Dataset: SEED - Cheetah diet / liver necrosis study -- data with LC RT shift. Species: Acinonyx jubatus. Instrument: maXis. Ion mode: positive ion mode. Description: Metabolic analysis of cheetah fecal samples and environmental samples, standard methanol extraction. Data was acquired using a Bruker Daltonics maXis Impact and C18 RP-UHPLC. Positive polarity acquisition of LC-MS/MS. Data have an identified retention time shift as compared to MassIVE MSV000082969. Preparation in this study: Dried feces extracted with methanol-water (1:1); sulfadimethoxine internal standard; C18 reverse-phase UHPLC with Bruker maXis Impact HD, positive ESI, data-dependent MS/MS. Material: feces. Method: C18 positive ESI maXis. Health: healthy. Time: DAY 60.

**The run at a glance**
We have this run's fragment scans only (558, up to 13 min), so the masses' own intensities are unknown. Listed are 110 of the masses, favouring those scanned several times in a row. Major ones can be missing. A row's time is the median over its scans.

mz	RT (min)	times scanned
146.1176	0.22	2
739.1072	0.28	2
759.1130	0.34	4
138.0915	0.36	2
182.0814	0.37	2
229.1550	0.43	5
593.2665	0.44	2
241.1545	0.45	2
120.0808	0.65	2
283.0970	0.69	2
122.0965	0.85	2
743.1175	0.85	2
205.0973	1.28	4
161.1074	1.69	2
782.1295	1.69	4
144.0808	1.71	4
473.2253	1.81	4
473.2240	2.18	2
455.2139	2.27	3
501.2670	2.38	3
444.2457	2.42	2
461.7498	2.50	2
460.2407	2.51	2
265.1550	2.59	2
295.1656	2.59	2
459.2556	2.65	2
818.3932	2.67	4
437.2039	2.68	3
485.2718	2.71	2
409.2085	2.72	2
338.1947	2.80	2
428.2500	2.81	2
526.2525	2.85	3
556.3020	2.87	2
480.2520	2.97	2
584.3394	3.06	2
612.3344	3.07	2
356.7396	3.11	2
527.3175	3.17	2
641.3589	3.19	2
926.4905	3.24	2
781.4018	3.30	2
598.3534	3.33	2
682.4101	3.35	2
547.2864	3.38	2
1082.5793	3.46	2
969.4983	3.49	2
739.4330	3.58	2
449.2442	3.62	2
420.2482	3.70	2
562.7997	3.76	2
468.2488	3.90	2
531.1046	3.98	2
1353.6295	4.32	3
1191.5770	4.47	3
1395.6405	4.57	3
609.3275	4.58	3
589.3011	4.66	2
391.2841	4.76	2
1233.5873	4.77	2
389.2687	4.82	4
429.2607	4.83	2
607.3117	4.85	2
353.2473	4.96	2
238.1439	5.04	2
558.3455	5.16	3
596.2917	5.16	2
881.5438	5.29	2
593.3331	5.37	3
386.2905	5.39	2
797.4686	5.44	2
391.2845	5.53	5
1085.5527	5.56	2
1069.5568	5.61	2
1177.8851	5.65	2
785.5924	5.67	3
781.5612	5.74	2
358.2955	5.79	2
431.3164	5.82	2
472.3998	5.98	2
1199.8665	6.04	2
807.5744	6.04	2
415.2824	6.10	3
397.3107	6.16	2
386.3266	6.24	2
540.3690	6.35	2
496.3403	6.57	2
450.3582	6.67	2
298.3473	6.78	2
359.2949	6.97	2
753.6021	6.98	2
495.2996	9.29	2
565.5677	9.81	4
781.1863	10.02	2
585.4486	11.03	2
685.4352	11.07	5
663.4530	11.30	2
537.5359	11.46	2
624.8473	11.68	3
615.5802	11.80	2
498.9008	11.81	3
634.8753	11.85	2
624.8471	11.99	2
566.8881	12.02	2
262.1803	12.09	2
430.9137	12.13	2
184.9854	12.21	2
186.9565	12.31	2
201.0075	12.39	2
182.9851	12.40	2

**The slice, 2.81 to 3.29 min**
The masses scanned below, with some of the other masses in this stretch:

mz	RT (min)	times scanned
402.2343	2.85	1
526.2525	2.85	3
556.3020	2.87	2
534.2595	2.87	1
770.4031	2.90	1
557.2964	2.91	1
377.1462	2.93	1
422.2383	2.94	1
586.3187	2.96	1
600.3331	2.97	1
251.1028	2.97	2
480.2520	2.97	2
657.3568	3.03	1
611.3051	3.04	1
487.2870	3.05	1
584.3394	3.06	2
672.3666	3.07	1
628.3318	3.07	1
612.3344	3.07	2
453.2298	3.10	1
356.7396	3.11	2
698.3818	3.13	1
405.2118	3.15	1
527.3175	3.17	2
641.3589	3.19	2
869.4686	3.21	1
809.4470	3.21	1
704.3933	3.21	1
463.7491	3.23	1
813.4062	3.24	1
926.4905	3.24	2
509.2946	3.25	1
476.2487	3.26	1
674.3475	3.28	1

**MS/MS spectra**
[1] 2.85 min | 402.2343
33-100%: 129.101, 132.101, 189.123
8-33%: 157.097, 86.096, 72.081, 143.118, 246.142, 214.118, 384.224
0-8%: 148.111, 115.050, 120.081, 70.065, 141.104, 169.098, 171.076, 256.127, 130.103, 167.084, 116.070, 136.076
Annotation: Likely formula C17H31N5O6 ([M+H]+, ion C17H32N5O6+). Confidence 0.90.
Structure candidates for C17H31N5O6 [M+H]+, most likely first:
  CC(C)CC(NC(=O)CNC(=O)CNC(=O)C(NC(=O)CN)C(C)C)C(=O)O (in silico): 0.19
  not listed: 0.81
Annotated peaks:
  384.224: C17H30N5O5+ (loss of H2O)
  214.118: C9H16N3O3+
  189.123: C8H17N2O3+
  171.076: C7H11N2O3+
  169.098: C8H13N2O2+
  157.097: C7H13N2O2+
  143.118: C7H15N2O+
  136.076: C8H10NO+
  132.101: C6H14NO2+
  129.101: C6H13N2O+
  120.081: C8H10N+
  116.070: C5H10NO2+
  115.050: C4H7N2O2+
  86.096: C5H12N+
  72.081: C4H10N+
  70.065: C4H8N+

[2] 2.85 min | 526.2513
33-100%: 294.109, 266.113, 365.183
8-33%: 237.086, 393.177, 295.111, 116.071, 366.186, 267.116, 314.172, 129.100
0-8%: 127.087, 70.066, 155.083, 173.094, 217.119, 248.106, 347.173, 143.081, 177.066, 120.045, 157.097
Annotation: Fragments with one fitting formula: 143.081 C6H11N2O2+, 127.087 C6H11N2O+, 70.066 C4H8N+. Ranked ion formulas (unconfirmed): C23H36N5O9+, score 0.19.

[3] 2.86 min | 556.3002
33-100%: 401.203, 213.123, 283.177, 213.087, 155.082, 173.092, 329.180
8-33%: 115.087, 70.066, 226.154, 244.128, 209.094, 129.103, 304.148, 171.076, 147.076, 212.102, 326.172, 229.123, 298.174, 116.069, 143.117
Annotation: Likely formula C25H41N5O9 ([M+H]+, ion C25H42N5O9+). A better scan would help confirm this. Confidence 0.84.
Structure candidates for C25H41N5O9 [M+H]+, most likely first:
  CC(=O)NC(C(=O)NC(C(=O)NC(C(=O)N1CCCC1C(=O)N1CCCC1C(=O)O)C(C)C)C(C)O)C(C)O (in silico): 0.17
  not listed: 0.83
Annotated peaks:
  401.203: C17H29N4O7+
  329.180: C13H29O9+
  326.172: C15H24N3O5+
  283.177: C13H23N4O3+
  244.128: C10H18N3O4+
  229.123: C15H17O2+
  226.154: C11H20N3O2+
  213.123: C10H17N2O3+
  213.087: C9H13N2O4+
  212.102: C9H14N3O3+
  209.094: C13H11N3+•
  173.092: C7H13N2O3+
  171.076: C7H11N2O3+
  155.082: C7H11N2O2+
  147.076: C5H11N2O3+
  129.103: C6H13N2O+
  115.087: C5H11N2O+
  70.066: C4H8N+

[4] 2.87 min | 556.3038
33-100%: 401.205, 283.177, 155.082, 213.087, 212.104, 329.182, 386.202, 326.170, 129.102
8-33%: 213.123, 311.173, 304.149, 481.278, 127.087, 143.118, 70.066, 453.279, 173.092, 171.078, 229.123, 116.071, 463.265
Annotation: Fragments with one fitting formula: 173.092 C7H13N2O3+, 155.082 C7H11N2O2+, 143.118 C7H15N2O+, 129.102 C6H13N2O+, 127.087 C6H11N2O+, 116.071 C5H10NO2+, 70.066 C4H8N+.

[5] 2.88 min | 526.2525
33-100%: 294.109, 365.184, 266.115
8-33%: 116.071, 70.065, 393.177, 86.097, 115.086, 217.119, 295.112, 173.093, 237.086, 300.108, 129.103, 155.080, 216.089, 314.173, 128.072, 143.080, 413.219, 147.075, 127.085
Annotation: Fragments with one fitting formula: 129.103 C6H13N2O+, 116.071 C5H10NO2+, 86.097 C5H12N+, 70.065 C4H8N+.

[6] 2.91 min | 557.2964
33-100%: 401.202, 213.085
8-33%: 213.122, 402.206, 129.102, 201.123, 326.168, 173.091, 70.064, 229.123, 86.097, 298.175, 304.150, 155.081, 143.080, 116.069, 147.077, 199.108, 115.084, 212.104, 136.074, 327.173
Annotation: Likely formula C24H40N6O9 ([M+H]+, ion C24H41N6O9+). Confidence 0.87.
Annotated peaks:
  401.202: C17H29N4O7+
  304.150: C12H22N3O6+
  229.123: C15H17O2+
  213.085: C7H11N5O3+•
  201.123: C9H17N2O3+
  199.108: C9H15N2O3+
  173.091: C7H13N2O3+
  155.081: C7H11N2O2+
  147.077: C5H11N2O3+
  129.102: C6H13N2O+
  86.097: C5H12N+
  70.064: C4H8N+

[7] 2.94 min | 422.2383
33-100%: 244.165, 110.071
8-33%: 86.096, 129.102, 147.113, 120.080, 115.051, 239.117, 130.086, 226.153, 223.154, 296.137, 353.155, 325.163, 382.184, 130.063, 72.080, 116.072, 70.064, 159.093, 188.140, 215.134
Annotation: Fragments with one fitting formula: 147.113 C6H15N2O2+, 120.080 C8H10N+, 110.071 C5H8N3+, 86.096 C5H12N+, 72.080 C4H10N+.

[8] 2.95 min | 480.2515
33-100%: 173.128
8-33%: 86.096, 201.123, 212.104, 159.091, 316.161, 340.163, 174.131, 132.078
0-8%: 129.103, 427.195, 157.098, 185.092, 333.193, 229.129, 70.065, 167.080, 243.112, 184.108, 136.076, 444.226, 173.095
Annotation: Fragments with one fitting formula: 159.091 C10H11N2+, 86.096 C5H12N+, 70.065 C4H8N+.

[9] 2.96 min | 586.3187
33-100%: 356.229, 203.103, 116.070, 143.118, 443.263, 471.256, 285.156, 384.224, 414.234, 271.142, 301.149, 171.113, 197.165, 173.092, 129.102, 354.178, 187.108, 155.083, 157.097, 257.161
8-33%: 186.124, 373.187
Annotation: Likely formula C25H43N7O9 ([M+H]+, ion C25H44N7O9+). Confidence 0.76.
Annotated peaks:
  471.256: C20H35N6O7+
  414.234: C18H32N5O6+
  373.187: C18H29O8+
  354.178: C15H24N5O5+
  285.156: C12H21N4O4+
  257.161: C11H21N4O3+
  197.165: C11H21N2O+
  187.108: C8H15N2O3+
  186.124: C8H16N3O2+
  173.092: C7H13N2O3+
  171.113: C8H15N2O2+
  157.097: C7H13N2O2+
  155.083: C7H11N2O2+
  143.118: C7H15N2O+
  129.102: C6H13N2O+
  116.070: C5H10NO2+

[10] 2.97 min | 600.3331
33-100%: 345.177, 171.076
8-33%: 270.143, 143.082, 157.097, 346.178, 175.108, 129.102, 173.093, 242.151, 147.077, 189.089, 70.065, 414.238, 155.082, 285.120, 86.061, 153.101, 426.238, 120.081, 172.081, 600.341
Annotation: Likely formula C26H45N7O9 ([M+H]+, ion C26H46N7O9+). Confidence 0.76.
Annotated peaks:
  600.341: C26H46N7O9+ (precursor)
  426.238: C24H32N3O4+
  414.238: C23H32N3O4+
  345.177: C14H25N4O6+
  285.120: C11H17N4O5+
  242.151: C11H20N3O3+
  189.089: C8H9N6+
  175.108: C7H15N2O3+
  173.093: C7H13N2O3+
  171.076: C7H11N2O3+
  157.097: C7H13N2O2+
  155.082: C7H11N2O2+
  147.077: C5H11N2O3+
  143.082: C6H11N2O2+
  129.102: C6H13N2O+
  120.081: C8H10N+
  86.061: C4H8NO+
  70.065: C4H8N+

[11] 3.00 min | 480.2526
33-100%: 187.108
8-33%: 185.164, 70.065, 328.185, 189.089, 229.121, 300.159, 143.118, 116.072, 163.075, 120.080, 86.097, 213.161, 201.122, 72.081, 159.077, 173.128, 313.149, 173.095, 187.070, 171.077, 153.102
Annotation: Fragments with one fitting formula: 143.118 C7H15N2O+, 86.097 C5H12N+, 72.081 C4H10N+, 70.065 C4H8N+. Ranked ion formulas (unconfirmed): C24H38N3O5S+, score 0.14.

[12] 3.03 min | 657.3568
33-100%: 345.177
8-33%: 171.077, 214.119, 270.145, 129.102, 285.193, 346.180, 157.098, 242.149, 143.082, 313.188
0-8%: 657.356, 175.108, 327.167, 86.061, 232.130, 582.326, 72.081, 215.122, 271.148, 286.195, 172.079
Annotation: Best ion formula, uncertain: C28H49N8O10+. Confidence 0.66.
Annotated peaks:
  657.356: C28H49N8O10+ (precursor)
  582.326: C26H44N7O8+ (loss of C2H5NO2)
  285.193: C13H25N4O3+
  242.149: C11H20N3O3+
  214.119: C9H16N3O3+
  175.108: C7H15N2O3+
  171.077: C7H11N2O3+
  157.098: C7H13N2O2+
  143.082: C6H11N2O2+
  129.102: C6H13N2O+
  86.061: C4H8NO+

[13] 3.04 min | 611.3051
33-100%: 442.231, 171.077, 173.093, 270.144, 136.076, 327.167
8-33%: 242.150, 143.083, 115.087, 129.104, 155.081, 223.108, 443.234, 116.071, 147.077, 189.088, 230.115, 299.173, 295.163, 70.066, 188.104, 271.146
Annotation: Likely formula C27H42N6O10 ([M+H]+, ion C27H43N6O10+). A better scan would help confirm this. Confidence 0.80.
Annotated peaks:
  442.231: C19H32N5O7+
  270.144: C12H20N3O4+
  242.150: C11H20N3O3+
  223.108: C11H15N2O3+
  188.104: C7H14N3O3+
  173.093: C7H13N2O3+
  171.077: C7H11N2O3+
  155.081: C7H11N2O2+
  147.077: C5H11N2O3+
  136.076: C8H10NO+
  116.071: C5H10NO2+
  115.087: C5H11N2O+
  70.066: C4H8N+

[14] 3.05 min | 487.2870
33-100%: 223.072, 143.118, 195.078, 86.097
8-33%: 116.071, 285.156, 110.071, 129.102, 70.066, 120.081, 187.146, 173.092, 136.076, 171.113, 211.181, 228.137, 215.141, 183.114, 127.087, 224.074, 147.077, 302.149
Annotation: Best ion formula, uncertain: C21H39N6O7+. Confidence 0.60.
Structure candidates for C21H38N6O7 [M+H]+, most likely first:
  CCC(C)C(NC(=O)CNC(=O)C(NC(=O)C(C)N)C(C)C)C(=O)NCC(=O)NC(C)C(=O)O: 0.40
  not listed: 0.60
Annotated peaks:
  285.156: C12H21N4O4+
  211.181: C12H23N2O+
  183.114: C9H15N2O2+
  173.092: C7H13N2O3+
  171.113: C8H15N2O2+
  147.077: C5H11N2O3+
  143.118: C7H15N2O+
  136.076: C8H10NO+
  129.102: C6H13N2O+
  127.087: C6H11N2O+
  120.081: C8H10N+
  116.071: C5H10NO2+
  110.071: C5H8N3+
  86.097: C5H12N+

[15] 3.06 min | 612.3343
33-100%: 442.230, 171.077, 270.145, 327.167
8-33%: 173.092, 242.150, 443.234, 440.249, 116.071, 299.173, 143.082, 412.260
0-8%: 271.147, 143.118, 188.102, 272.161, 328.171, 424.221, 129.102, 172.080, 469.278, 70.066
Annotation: Best ion formula, uncertain: C27H46N7O9+. Confidence 0.69.
Annotated peaks:
  442.230: C19H32N5O7+
  440.249: C20H34N5O6+
  412.260: C24H34N3O3+
  327.167: C14H23N4O5+
  242.150: C11H20N3O3+
  188.102: C7H14N3O3+
  173.092: C7H13N2O3+
  171.077: C7H11N2O3+
  143.118: C7H15N2O+
  143.082: C6H11N2O2+
  129.102: C6H13N2O+
  116.071: C5H10NO2+
  70.066: C4H8N+

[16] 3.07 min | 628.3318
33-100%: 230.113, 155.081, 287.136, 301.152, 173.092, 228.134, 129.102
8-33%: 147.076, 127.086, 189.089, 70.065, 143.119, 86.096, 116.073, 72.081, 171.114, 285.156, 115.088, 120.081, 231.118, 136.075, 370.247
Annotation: Fragments with one fitting formula: 173.092 C7H13N2O3+, 147.076 C5H11N2O3+, 129.102 C6H13N2O+, 120.081 C8H10N+, 86.096 C5H12N+, 72.081 C4H10N+, 70.065 C4H8N+.

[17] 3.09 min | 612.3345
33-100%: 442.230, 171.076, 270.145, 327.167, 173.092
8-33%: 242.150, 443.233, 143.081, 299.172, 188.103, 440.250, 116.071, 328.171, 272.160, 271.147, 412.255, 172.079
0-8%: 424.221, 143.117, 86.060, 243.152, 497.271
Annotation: Best ion formula, uncertain: C27H46N7O9+. Confidence 0.69.
Annotated peaks:
  497.271: C22H37N6O7+
  442.230: C19H32N5O7+
  440.250: C20H34N5O6+
  299.172: C13H23N4O4+
  272.160: C12H22N3O4+
  270.145: C12H20N3O4+
  242.150: C11H20N3O3+
  188.103: C7H14N3O3+
  173.092: C7H13N2O3+
  171.076: C7H11N2O3+
  143.117: C7H15N2O+
  143.081: C6H11N2O2+
  116.071: C5H10NO2+
  86.060: C4H8NO+

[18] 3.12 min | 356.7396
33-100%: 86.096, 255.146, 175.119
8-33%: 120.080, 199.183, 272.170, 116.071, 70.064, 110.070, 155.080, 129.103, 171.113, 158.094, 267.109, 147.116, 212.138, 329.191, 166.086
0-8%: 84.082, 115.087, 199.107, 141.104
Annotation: Fragments with one fitting formula: 147.116 C11H15+, 120.080 C8H10N+, 116.071 C5H10NO2+, 115.087 C5H11N2O+, 86.096 C5H12N+, 84.082 C5H10N+.

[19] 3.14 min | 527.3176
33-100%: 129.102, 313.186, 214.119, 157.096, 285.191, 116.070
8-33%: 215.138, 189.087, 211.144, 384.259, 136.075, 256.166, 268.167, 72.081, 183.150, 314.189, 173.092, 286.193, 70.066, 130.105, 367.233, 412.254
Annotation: Likely formula C24H42N6O7 ([M+H]+, ion C24H43N6O7+). Confidence 0.88.
Structure candidates for C24H42N6O7 [M+H]+, most likely first:
  CC(C)C(NC(=O)CN)C(=O)NCC(=O)NC(C(=O)NC(C(=O)N1CCCC1C(=O)O)C(C)C)C(C)C (in silico): 0.15
  not listed: 0.85
Annotated peaks:
  412.254: C19H34N5O5+
  384.259: C18H34N5O4+
  367.233: C18H31N4O4+
  313.186: C14H25N4O4+
  285.191: C13H25N4O3+
  256.166: C12H22N3O3+
  214.119: C9H16N3O3+
  211.144: C11H19N2O2+
  189.087: C7H13N2O4+
  183.150: C10H19N2O+
  173.092: C7H13N2O3+
  157.096: C7H13N2O2+
  136.075: C8H10NO+
  129.102: C6H13N2O+
  116.070: C5H10NO2+
  72.081: C4H10N+
  70.066: C4H8N+

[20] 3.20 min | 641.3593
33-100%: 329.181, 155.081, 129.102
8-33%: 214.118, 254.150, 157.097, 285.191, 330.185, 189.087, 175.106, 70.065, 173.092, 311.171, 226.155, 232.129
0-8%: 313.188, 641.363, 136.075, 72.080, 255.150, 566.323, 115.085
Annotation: [M+H]+ of C28H48N8O9; a weak lead is CC(C)C(NC(=O)CN)C(=O)NCC(=O)NC(C(=O)N1CCCC1C(=O)NCC(=O)NC(C(=O)NCC(=O)O)C(C)C)C(C)C or something close to it. Confidence 0.59.
Annotated peaks:
  641.363: C28H49N8O9+ (precursor)
  285.191: C13H25N4O3+
  254.150: C12H20N3O3+
  232.129: C9H18N3O4+
  226.155: C11H20N3O2+
  214.118: C9H16N3O3+
  189.087: C7H13N2O4+
  173.092: C7H13N2O3+
  157.097: C7H13N2O2+
  155.081: C7H11N2O2+
  136.075: C8H10NO+
  129.102: C6H13N2O+
  72.080: C4H10N+
  70.065: C4H8N+

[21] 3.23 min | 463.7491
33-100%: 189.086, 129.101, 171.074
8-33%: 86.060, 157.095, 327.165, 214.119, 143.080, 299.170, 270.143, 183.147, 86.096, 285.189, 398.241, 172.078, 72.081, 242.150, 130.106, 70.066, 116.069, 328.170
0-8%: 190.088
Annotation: Fragments with one fitting formula: 86.096 C5H12N+, 86.060 C4H8NO+, 72.081 C4H10N+, 70.066 C4H8N+.

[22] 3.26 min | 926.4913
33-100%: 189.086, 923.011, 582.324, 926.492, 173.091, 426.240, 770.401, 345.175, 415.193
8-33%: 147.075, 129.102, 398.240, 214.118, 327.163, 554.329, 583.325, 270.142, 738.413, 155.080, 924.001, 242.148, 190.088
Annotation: Unknown.

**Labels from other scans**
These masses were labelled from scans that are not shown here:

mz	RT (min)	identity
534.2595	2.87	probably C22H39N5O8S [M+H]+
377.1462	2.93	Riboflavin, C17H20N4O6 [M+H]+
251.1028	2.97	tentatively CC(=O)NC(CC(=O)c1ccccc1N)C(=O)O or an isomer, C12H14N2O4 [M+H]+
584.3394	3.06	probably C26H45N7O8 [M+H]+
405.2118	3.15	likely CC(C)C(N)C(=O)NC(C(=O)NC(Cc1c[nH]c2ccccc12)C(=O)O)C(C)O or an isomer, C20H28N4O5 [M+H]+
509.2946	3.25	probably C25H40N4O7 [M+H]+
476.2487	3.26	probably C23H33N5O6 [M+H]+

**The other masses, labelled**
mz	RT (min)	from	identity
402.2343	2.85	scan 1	probably C17H31N5O6 [M+H]+
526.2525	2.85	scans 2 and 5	not assigned
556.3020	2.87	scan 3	probably C25H41N5O9 [M+H]+
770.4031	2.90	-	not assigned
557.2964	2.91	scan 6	probably C24H40N6O9 [M+H]+
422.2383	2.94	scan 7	not assigned
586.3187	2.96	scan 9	probably C25H43N7O9 [M+H]+
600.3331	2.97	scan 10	probably C26H45N7O9 [M+H]+
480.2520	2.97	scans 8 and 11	not assigned
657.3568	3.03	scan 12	tentatively C28H49N8O10+
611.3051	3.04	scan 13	probably C27H42N6O10 [M+H]+
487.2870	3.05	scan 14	tentatively C21H39N6O7+
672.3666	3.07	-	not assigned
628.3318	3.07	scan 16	not assigned
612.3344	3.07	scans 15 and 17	tentatively C27H46N7O9+
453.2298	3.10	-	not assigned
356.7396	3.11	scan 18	not assigned
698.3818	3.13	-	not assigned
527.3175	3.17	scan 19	probably C24H42N6O7 [M+H]+
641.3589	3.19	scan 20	tentatively CC(C)C(NC(=O)CN)C(=O)NCC(=O)NC(C(=O)N1CCCC1C(=O)NCC(=O)NC(C(=O)NCC(=O)O)C(C)C)C(C)C or an isomer, C28H48N8O9 [M+H]+
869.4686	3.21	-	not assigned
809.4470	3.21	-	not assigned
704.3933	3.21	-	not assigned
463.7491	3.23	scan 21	not assigned
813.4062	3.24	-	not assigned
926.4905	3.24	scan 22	not assigned
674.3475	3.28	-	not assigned